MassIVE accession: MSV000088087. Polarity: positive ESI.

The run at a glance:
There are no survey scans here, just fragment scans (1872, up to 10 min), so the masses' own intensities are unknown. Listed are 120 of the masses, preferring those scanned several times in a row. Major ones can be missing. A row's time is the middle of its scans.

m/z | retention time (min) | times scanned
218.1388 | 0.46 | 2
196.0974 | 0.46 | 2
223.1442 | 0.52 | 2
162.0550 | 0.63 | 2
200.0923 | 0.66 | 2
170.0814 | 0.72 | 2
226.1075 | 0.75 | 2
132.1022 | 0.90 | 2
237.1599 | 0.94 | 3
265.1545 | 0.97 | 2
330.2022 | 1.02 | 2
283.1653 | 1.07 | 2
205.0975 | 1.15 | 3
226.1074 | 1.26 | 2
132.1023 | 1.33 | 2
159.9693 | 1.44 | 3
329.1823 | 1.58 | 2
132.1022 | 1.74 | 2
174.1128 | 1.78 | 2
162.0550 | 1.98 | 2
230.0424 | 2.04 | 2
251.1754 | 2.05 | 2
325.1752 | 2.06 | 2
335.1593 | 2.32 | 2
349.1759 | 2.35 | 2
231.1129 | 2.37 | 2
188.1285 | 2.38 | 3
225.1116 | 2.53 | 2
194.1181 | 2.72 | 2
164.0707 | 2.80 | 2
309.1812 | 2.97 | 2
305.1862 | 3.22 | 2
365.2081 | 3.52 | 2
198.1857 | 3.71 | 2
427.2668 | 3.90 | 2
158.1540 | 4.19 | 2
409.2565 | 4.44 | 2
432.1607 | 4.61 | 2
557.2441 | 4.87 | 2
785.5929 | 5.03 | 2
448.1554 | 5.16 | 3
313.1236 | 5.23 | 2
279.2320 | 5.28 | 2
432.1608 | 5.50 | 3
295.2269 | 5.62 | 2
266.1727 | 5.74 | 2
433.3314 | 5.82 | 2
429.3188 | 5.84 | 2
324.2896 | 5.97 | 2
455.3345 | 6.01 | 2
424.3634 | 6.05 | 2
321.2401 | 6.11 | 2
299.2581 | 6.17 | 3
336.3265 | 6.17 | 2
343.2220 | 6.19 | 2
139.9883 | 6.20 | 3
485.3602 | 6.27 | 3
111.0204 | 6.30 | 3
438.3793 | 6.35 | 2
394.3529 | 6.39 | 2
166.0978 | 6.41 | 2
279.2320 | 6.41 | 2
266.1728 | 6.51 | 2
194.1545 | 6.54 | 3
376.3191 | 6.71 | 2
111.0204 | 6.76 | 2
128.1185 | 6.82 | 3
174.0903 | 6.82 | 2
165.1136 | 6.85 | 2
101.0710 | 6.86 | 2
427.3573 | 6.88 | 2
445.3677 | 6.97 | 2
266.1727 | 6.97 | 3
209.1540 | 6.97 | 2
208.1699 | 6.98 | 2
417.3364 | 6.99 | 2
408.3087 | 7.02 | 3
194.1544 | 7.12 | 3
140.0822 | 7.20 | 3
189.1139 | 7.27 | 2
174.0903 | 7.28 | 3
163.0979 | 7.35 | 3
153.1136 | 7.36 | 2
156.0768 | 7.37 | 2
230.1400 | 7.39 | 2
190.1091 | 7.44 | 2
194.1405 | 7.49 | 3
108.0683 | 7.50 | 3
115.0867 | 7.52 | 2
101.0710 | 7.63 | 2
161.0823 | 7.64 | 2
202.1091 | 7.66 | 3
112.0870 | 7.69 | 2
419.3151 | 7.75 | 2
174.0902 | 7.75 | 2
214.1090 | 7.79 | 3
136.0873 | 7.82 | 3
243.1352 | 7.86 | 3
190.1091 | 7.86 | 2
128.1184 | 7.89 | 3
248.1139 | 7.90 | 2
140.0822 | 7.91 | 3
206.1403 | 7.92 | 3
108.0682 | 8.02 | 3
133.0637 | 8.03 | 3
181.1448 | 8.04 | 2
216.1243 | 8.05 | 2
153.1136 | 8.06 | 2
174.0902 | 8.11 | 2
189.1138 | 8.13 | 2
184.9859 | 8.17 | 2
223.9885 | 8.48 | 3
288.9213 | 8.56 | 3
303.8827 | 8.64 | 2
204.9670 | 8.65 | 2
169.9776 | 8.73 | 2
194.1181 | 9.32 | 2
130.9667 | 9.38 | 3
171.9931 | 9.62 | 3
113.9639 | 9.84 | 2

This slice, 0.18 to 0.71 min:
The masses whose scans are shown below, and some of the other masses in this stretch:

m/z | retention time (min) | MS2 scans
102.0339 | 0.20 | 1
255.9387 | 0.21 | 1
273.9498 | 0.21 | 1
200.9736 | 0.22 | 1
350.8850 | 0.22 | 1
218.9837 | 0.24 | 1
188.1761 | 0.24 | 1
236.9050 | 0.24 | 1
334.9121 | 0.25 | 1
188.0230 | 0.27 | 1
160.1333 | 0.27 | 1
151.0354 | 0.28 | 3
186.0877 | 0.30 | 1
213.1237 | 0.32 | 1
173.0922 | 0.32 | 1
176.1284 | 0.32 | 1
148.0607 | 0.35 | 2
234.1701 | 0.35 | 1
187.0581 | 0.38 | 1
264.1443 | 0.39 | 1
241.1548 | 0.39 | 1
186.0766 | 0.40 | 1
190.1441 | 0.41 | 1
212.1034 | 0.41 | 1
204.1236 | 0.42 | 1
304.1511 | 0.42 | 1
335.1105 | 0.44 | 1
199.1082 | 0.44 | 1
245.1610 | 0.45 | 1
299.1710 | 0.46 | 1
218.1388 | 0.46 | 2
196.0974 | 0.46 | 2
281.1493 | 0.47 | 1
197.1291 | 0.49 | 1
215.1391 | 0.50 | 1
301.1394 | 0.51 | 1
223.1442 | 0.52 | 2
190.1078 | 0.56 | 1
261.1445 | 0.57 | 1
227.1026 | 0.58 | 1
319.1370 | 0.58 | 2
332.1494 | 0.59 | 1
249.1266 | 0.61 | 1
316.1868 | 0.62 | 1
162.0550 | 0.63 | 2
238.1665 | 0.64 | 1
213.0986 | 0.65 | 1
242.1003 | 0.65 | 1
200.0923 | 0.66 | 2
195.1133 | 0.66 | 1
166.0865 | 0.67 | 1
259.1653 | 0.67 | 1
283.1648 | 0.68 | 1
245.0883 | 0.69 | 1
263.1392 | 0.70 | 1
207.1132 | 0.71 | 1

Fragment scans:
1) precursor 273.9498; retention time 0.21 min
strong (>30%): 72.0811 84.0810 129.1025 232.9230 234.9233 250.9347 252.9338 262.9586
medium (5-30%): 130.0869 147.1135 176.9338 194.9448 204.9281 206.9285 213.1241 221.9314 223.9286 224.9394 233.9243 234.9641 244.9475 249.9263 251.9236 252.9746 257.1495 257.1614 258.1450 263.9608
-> Likely inorganic or metal-containing ion. Estimated probability 0.80.

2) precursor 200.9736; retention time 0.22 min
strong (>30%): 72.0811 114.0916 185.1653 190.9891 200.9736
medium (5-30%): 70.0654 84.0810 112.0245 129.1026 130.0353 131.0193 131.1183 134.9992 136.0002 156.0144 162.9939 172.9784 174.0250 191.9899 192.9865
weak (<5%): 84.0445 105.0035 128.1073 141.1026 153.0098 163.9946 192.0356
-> Precursor loses CO to 172.9784.

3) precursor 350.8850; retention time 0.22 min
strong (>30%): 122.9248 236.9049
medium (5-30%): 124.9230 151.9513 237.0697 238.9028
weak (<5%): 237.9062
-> Likely inorganic or metal-containing ion. Estimated probability 0.80.

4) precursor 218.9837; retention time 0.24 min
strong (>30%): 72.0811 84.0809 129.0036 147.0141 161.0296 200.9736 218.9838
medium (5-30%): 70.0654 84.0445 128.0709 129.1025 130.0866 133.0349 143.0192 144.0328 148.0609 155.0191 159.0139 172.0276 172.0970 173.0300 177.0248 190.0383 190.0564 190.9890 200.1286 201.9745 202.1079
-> Ion formula probably C7H4N2NaO3S+. This spectrum alone may not be enough to confirm it. Some main peaks are unassigned, so the spectrum may be mixed.

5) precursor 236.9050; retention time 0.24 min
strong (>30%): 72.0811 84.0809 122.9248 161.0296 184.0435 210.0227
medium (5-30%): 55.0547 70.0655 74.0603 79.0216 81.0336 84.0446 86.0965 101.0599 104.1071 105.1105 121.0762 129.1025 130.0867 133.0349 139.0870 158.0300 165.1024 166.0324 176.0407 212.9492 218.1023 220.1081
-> Unknown.

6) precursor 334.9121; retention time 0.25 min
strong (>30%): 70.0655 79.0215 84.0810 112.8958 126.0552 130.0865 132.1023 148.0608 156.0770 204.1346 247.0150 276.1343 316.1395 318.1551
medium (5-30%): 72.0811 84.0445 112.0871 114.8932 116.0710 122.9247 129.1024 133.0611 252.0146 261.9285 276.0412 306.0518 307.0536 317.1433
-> Likely inorganic or metal-containing ion. This scan alone may not settle the call. Estimated probability 0.78.

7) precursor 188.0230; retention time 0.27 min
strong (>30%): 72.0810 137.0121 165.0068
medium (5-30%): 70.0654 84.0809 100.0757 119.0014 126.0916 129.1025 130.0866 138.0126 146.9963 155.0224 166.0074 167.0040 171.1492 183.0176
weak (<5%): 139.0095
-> No annotation.

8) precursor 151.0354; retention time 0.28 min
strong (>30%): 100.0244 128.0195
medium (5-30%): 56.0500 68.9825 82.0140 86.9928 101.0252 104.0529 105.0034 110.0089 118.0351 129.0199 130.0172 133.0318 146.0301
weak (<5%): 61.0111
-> Reads as magnesium adduct ion (MgC5H7N2O2+). Estimated probability 0.79.

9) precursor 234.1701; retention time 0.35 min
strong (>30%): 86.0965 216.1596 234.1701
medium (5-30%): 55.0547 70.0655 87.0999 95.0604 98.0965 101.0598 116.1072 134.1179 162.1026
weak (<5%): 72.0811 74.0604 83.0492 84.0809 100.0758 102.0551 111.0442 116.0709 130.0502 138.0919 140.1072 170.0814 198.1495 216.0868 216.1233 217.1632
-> Ion C11H24NO4+, likely [M+H]+ of C11H23NO4; structure open. Estimated probability 0.84.
Fragment ions: 55.0547 = C4H7+; 70.0655 = C4H8N+; 72.0811 = C4H10N+; 74.0604 = C3H8NO+; 83.0492 = C5H7O+; 84.0809 = C5H10N+; 86.0965 = C5H12N+; 98.0965 = C6H12N+; 100.0758 = C5H10NO+; 101.0598 = C5H9O2+; 102.0551 = C4H8NO2+; 111.0442 = C6H7O2+; 116.0709 = C5H10NO2+; 116.1072 = C6H14NO+; 134.1179 = C6H16NO2+; 138.0919 = C8H12NO+; 140.1072 = C8H14NO+; 198.1495 = C11H20NO2+ (2 H2O lost); 216.1596 = C11H22NO3+ (H2O lost); 234.1701 = C11H24NO4+ precursor

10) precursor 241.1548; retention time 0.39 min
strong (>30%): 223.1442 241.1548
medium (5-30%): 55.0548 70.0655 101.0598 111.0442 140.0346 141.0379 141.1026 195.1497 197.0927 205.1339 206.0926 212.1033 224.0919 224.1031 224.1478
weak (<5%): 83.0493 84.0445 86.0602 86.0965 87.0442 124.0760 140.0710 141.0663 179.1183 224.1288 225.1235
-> Composition C12H21N2O3+; not identified further. Estimated probability 0.99.
Fragment ions: 55.0548 = C4H7+; 70.0655 = C4H8N+; 83.0493 = C5H7O+; 84.0445 = C4H6NO+; 86.0602 = C4H8NO+; 86.0965 = C5H12N+; 87.0442 = C4H7O2+; 101.0598 = C5H9O2+; 111.0442 = C6H7O2+; 124.0760 = C7H10NO+; 140.0346 = C6H6NO3+; 140.0710 = C7H10NO2+; 141.0663 = C6H9N2O2+; 141.1026 = C7H13N2O+; 179.1183 = C10H15N2O+ (C2H6O2 lost); 195.1497 = C11H19N2O+ (CH2O2 lost); 197.0927 = C9H13N2O3+ (C3H8 lost); 205.1339 = C12H17N2O+ (2 H2O lost); 223.1442 = C12H19N2O2+ (H2O lost); 224.1288 = C12H18NO3+ (NH3 lost); 225.1235 = C11H17N2O3+ (CH4 lost); 241.1548 = C12H21N2O3+ precursor
Chance of each structure for C12H20N2O3 [M+H]+: O=C(O)CCCCN1CCCC2C(=O)NCC21 (17%); not listed (83%)

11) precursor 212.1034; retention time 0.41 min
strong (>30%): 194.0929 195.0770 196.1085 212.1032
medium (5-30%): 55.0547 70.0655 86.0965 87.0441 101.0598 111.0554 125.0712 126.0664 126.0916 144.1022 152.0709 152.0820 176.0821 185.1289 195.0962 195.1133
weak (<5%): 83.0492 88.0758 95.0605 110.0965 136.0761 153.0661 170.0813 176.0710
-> Ion C9H14N3O3+, likely [M+H]+ of C9H13N3O3; structure open. Estimated probability 0.83.
Fragment ions: 55.0547 = C4H7+; 70.0655 = C4H8N+; 83.0492 = C5H7O+; 86.0965 = C5H12N+; 87.0441 = C4H7O2+; 88.0758 = C4H10NO+; 95.0605 = C5H7N2+; 101.0598 = C5H9O2+; 110.0965 = C7H12N+; 111.0554 = C5H7N2O+; 125.0712 = C6H9N2O+ (C3H5NO2 lost); 126.0664 = C5H8N3O+ (C4H6O2 lost); 126.0916 = C7H12NO+ (C2H2N2O2 lost); 136.0761 = C8H10NO+ (CH4N2O2 lost); 144.1022 = C7H14NO2+ (C2N2O lost); 152.0709 = C8H10NO2+ (CH4N2O lost); 152.0820 = C7H10N3O+ (C2H4O2 lost); 153.0661 = C7H9N2O2+ (C2H5NO lost); 170.0813 = C8H12NO3+ (CH2N2 lost); 176.0821 = C9H10N3O+ (2 H2O lost); 194.0929 = C9H12N3O2+ (H2O lost); 195.0770 = C9H11N2O3+ (NH3 lost); 212.1032 = C9H14N3O3+ precursor

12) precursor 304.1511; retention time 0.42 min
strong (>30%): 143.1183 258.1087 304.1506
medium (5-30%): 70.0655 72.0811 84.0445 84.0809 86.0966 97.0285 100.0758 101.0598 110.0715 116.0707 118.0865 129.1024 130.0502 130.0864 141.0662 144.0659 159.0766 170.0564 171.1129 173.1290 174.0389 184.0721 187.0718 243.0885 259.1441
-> Ion C12H22N3O6+, likely [M+H]+ of C12H21N3O6; structure open. This scan alone may not settle the call. Estimated probability 0.86.
Fragment ions: 70.0655 = C4H8N+; 72.0811 = C4H10N+; 84.0445 = C4H6NO+; 84.0809 = C5H10N+; 86.0966 = C5H12N+; 97.0285 = C5H5O2+; 100.0758 = C5H10NO+; 101.0598 = C5H9O2+; 110.0715 = C5H8N3+; 116.0707 = C5H10NO2+; 118.0865 = C5H12NO2+; 129.1024 = C6H13N2O+; 130.0502 = C5H8NO3+; 130.0864 = C6H12NO2+; 141.0662 = C6H9N2O2+; 143.1183 = C7H15N2O+; 144.0659 = C6H10NO3+; 159.0766 = C6H11N2O3+; 170.0564 = C6H8N3O3+; 171.1129 = C8H15N2O2+; 173.1290 = C8H17N2O2+; 187.0718 = C7H11N2O4+; 258.1087 = C10H16N3O5+ (C2H6O lost); 304.1506 = C12H22N3O6+ precursor

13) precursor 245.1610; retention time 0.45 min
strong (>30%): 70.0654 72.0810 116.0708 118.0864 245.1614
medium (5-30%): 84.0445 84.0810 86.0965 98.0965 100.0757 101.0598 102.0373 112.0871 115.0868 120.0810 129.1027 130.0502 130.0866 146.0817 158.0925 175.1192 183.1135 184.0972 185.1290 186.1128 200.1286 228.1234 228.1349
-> Ion C10H21N4O3+, likely [M+H]+ of C10H20N4O3; structure open. Estimated probability 0.86. Likely class: Carboxylic acids and derivatives.
Fragment ions: 70.0654 = C4H8N+; 72.0810 = C4H10N+; 84.0445 = C4H6NO+; 84.0810 = C5H10N+; 86.0965 = C5H12N+; 98.0965 = C6H12N+; 100.0757 = C5H10NO+; 101.0598 = C5H9O2+; 112.0871 = C5H10N3+; 115.0868 = C5H11N2O+; 116.0708 = C5H10NO2+; 118.0864 = C5H12NO2+; 120.0810 = C8H10N+; 129.1027 = C6H13N2O+; 130.0502 = C5H8NO3+; 130.0866 = C6H12NO2+; 146.0817 = C6H12NO3+ (C4H9N3 lost); 158.0925 = C6H12N3O2+ (C4H9NO lost); 175.1192 = C6H15N4O2+ (C4H6O lost); 183.1135 = C9H15N2O2+ (CH6N2O lost); 184.0972 = C9H14NO3+ (CH7N3 lost); 185.1290 = C9H17N2O2+ (CH4N2O lost); 186.1128 = C9H16NO3+ (CH5N3 lost); 228.1349 = C10H18N3O3+ (NH3 lost); 245.1614 = C10H21N4O3+ precursor
Chance of each structure for C10H20N4O3 [M+H]+: C4:0 N-Acyl Arginine, CCCC(=O)NC(CCCNC(=N)N)C(=O)O (in silico) (7%); CC(C)C(=O)NC(CCCNC(=N)N)C(=O)O (in silico) (4%); not listed (89%)

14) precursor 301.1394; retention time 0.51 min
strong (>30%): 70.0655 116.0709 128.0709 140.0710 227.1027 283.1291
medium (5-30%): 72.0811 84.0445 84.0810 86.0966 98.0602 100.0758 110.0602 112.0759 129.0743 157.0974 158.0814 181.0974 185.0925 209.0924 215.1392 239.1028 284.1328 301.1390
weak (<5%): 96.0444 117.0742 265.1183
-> Ion C13H21N2O6+, likely [M+H]+ of C13H20N2O6; structure open. Estimated probability 0.81.
Fragment ions: 70.0655 = C4H8N+; 72.0811 = C4H10N+; 84.0445 = C4H6NO+; 84.0810 = C5H10N+; 86.0966 = C5H12N+; 96.0444 = C5H6NO+; 98.0602 = C5H8NO+; 100.0758 = C5H10NO+; 110.0602 = C6H8NO+; 112.0759 = C6H10NO+; 116.0709 = C5H10NO2+; 128.0709 = C6H10NO2+; 140.0710 = C7H10NO2+; 157.0974 = C7H13N2O2+; 158.0814 = C7H12NO3+; 181.0974 = C9H13N2O2+; 185.0925 = C8H13N2O3+; 209.0924 = C10H13N2O3+ (C3H8O3 lost); 215.1392 = C10H19N2O3+ (C3H2O3 lost); 227.1027 = C10H15N2O4+ (C3H6O2 lost); 239.1028 = C11H15N2O4+ (C2H6O2 lost); 265.1183 = C13H17N2O4+ (2 H2O lost); 283.1291 = C13H19N2O5+ (H2O lost); 301.1390 = C13H21N2O6+ precursor

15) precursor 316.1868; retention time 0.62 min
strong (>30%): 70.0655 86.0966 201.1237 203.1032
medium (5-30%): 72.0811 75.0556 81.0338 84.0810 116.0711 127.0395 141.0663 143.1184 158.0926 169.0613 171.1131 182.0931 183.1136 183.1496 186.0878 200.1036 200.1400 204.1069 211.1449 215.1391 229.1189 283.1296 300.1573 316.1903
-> Ion C14H26N3O5+, likely [M+H]+ of C14H25N3O5; structure open. Estimated probability 0.96.
Fragment ions: 70.0655 = C4H8N+; 72.0811 = C4H10N+; 75.0556 = C2H7N2O+; 81.0338 = C5H5O+; 84.0810 = C5H10N+; 86.0966 = C5H12N+; 116.0711 = C5H10NO2+; 127.0395 = C6H7O3+; 141.0663 = C6H9N2O2+; 143.1184 = C7H15N2O+; 158.0926 = C6H12N3O2+; 169.0613 = C7H9N2O3+; 171.1131 = C8H15N2O2+; 182.0931 = C8H12N3O2+; 183.1136 = C9H15N2O2+; 183.1496 = C10H19N2O+; 186.0878 = C7H12N3O3+; 200.1036 = C8H14N3O3+; 200.1400 = C9H18N3O2+; 201.1237 = C9H17N2O3+; 203.1032 = C8H15N2O4+; 211.1449 = C11H19N2O2+; 215.1391 = C10H19N2O3+; 229.1189 = C10H17N2O4+ (C4H9NO lost); 316.1903 = C14H26N3O5+ precursor

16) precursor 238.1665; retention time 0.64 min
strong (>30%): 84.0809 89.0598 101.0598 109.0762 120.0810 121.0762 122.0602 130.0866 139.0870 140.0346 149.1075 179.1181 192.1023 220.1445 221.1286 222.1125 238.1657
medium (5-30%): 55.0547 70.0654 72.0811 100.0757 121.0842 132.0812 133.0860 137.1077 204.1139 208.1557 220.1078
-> Ion formula probably C11H20N5O+.

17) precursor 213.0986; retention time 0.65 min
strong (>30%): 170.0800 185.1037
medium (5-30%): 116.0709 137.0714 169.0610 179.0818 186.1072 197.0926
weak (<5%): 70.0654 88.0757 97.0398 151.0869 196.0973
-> Ion C8H13N4O3+, likely [M+H]+ of C8H12N4O3; structure open. Estimated probability 0.92.
Fragment ions: 70.0654 = C4H8N+; 88.0757 = C4H10NO+; 97.0398 = C4H5N2O+; 116.0709 = C5H10NO2+ (C3H3N3O lost); 137.0714 = C7H9N2O+ (CH4N2O2 lost); 169.0610 = C7H9N2O3+ (CH4N2 lost); 170.0800 = C6H10N4O2+•; 185.1037 = C7H13N4O2+ (CO lost)
Chance of each structure for C8H12N4O3 [M+H]+: CN(C=O)c1c(N)n(C)c(=O)n(C)c1=O (48%); not listed (52%)

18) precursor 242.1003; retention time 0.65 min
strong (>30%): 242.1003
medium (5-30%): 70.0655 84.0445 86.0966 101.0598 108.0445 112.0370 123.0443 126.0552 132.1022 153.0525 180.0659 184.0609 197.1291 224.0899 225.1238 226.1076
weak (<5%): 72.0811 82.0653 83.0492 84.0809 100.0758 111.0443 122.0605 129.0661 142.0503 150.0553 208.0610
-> Ion C9H17NNaO5+, likely [M+Na]+ of C9H17NO5; structure open. Estimated probability 0.71.
Fragment ions: 70.0655 = C4H8N+; 72.0811 = C4H10N+; 82.0653 = C5H8N+; 83.0492 = C5H7O+; 84.0445 = C4H6NO+; 84.0809 = C5H10N+; 86.0966 = C5H12N+; 100.0758 = C5H10NO+; 101.0598 = C5H9O2+; 108.0445 = C6H6NO+; 111.0443 = C6H7O2+; 112.0370 = C3H7NNaO2+; 122.0605 = C7H8NO+; 123.0443 = C7H7O2+; 126.0552 = C6H8NO2+; 132.1022 = C6H14NO2+; 142.0503 = C6H8NO3+; 150.0553 = C8H8NO2+; 153.0525 = C6H10NaO3+ (C3H7NO2 lost); 224.0899 = C9H15NNaO4+ (H2O lost); 242.1003 = C9H17NNaO5+ precursor
Chance of each structure for C9H17NO5 [M+Na]+: pantothenic acid, CC(C)(CO)C(O)C(=O)NCCC(=O)O (27%); not listed (73%)

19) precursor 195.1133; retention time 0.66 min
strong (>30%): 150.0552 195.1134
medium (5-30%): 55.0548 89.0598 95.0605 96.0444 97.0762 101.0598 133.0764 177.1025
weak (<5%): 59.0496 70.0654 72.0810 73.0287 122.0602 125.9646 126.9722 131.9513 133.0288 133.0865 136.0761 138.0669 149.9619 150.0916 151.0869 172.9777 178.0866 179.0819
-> Ion formula probably C10H15N2O2+. Estimated probability 0.78.
Fragment ions: 55.0548 = C4H7+; 59.0496 = C3H7O+; 70.0654 = C4H8N+; 72.0810 = C4H10N+; 73.0287 = C3H5O2+; 95.0605 = C5H7N2+; 96.0444 = C5H6NO+ (C5H9NO lost); 97.0762 = C5H9N2+ (C5H6O2 lost); 101.0598 = C5H9O2+ (C5H6N2 lost); 122.0602 = C7H8NO+ (C3H7NO lost); 133.0764 = C8H9N2+ (C2H6O2 lost); 136.0761 = C8H10NO+ (C2H5NO lost); 150.0552 = C8H8NO2+ (C2H7N lost); 150.0916 = C9H12NO+ (CH3NO lost); 151.0869 = C8H11N2O+ (C2H4O lost); 177.1025 = C10H13N2O+ (H2O lost); 178.0866 = C10H12NO2+ (NH3 lost); 179.0819 = C9H11N2O2+ (CH4 lost); 195.1134 = C10H15N2O2+ precursor

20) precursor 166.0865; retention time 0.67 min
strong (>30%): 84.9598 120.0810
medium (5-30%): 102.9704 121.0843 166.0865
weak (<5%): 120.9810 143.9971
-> Likely Phenylalanine, NC(Cc1ccccc1)C(=O)O (C9H11NO2, [M+H]+). Some main peaks are unassigned, so the spectrum may be mixed.

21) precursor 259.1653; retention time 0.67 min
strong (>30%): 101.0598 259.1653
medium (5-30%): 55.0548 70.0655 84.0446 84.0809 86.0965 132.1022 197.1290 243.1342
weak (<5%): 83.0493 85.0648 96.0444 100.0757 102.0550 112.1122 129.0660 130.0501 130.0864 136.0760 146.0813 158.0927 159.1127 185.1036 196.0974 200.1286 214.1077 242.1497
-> Composition C12H23N2O4+; not identified further. Estimated probability 0.93.
Fragment ions: 55.0548 = C4H7+; 70.0655 = C4H8N+; 83.0493 = C5H7O+; 84.0446 = C4H6NO+; 84.0809 = C5H10N+; 85.0648 = C5H9O+; 86.0965 = C5H12N+; 96.0444 = C5H6NO+; 100.0757 = C5H10NO+; 101.0598 = C5H9O2+; 102.0550 = C4H8NO2+; 112.1122 = C7H14N+; 129.0660 = C5H9N2O2+; 130.0501 = C5H8NO3+; 130.0864 = C6H12NO2+; 132.1022 = C6H14NO2+; 136.0760 = C8H10NO+; 146.0813 = C6H12NO3+; 159.1127 = C7H15N2O2+; 196.0974 = C10H14NO3+; 197.1290 = C10H17N2O2+ (C2H6O2 lost); 200.1286 = C10H18NO3+ (C2H5NO lost); 214.1077 = C10H16NO4+ (C2H7N lost); 243.1342 = C11H19N2O4+ (CH4 lost); 259.1653 = C12H23N2O4+ precursor

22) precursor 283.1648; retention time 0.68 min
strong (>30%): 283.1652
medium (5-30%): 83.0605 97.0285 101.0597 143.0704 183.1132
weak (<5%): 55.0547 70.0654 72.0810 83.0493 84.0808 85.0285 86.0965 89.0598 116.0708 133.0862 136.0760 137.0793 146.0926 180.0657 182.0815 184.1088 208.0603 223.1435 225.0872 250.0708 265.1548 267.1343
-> Precursor loses H2O to 265.1548, C2H4O2 to 223.1435. Ranked ion formulas (unconfirmed): C14H23N2O4+, score 0.77. Top candidate: [M+H]+ of C14H22N2O4. Under C14H23N2O4+: fragment formulas: 267.1343 C13H19N2O4+, 265.1548 C14H21N2O3+, 225.0872 C10H13N2O4+, 223.1435 C12H19N2O2+, 183.1132 C9H15N2O2+, 182.0815 C9H12NO3+, 180.0657 C9H10NO3+, 143.0704 C7H11O3+, 136.0760 C8H10NO+, 116.0708 C5H10NO2+, 101.0597 C5H9O2+, 97.0285 C5H5O2+, 86.0965 C5H12N+, 85.0285 C4H5O2+, 84.0808 C5H10N+, 83.0605 C4H7N2+, 83.0493 C5H7O+, 72.0810 C4H10N+, 70.0654 C4H8N+, 55.0547 C4H7+.

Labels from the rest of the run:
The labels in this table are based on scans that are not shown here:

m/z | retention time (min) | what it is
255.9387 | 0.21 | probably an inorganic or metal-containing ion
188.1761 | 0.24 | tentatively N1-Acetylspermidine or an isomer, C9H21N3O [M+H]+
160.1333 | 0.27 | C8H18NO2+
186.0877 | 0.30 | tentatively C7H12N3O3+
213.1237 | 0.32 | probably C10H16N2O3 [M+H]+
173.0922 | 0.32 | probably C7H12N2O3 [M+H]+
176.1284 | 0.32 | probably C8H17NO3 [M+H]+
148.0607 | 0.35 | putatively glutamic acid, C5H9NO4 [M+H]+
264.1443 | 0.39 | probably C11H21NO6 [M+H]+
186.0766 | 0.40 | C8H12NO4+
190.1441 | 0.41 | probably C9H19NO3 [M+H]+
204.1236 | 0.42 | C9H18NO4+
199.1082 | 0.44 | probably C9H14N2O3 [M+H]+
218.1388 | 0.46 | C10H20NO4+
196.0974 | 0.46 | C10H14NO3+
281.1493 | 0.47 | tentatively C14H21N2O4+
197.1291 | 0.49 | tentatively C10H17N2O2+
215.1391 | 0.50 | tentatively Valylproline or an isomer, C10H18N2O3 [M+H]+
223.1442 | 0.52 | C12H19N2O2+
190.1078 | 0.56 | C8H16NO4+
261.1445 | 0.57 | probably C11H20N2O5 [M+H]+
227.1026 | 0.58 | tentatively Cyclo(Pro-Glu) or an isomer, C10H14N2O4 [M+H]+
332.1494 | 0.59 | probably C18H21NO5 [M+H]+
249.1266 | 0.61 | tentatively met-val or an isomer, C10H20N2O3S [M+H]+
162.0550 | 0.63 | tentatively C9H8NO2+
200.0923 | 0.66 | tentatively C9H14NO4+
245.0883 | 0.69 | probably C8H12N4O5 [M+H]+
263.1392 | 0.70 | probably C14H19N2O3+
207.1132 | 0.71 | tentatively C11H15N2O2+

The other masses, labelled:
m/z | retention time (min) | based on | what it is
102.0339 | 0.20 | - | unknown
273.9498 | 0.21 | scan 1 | probably an inorganic or metal-containing ion
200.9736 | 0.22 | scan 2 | unknown
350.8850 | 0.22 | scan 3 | probably an inorganic or metal-containing ion
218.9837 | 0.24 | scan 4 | tentatively C7H4N2NaO3S+ (the spectrum may be mixed)
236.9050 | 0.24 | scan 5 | unknown
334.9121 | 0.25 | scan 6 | probably an inorganic or metal-containing ion
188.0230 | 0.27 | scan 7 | unknown
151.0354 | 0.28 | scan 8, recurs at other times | probably a magnesium adduct ion (perhaps background, or a peak's tail)
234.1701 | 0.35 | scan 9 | probably C11H23NO4 [M+H]+
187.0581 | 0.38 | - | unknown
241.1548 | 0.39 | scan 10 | C12H21N2O3+
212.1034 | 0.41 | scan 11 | probably C9H13N3O3 [M+H]+
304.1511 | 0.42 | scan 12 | probably C12H21N3O6 [M+H]+
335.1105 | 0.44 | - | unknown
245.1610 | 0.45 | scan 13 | probably C10H20N4O3 [M+H]+
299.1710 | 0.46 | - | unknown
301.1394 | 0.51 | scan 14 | probably C13H20N2O6 [M+H]+
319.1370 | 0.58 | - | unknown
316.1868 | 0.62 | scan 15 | probably C14H25N3O5 [M+H]+
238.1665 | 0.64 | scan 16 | tentatively C11H20N5O+
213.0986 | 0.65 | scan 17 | probably C8H12N4O3 [M+H]+
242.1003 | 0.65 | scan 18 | probably C9H17NO5 [M+Na]+
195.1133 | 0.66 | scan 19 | tentatively C10H15N2O2+
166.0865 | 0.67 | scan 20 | likely Phenylalanine, C9H11NO2 [M+H]+ (the spectrum may be mixed)
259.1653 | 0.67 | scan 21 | C12H23N2O4+
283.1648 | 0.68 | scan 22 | unknown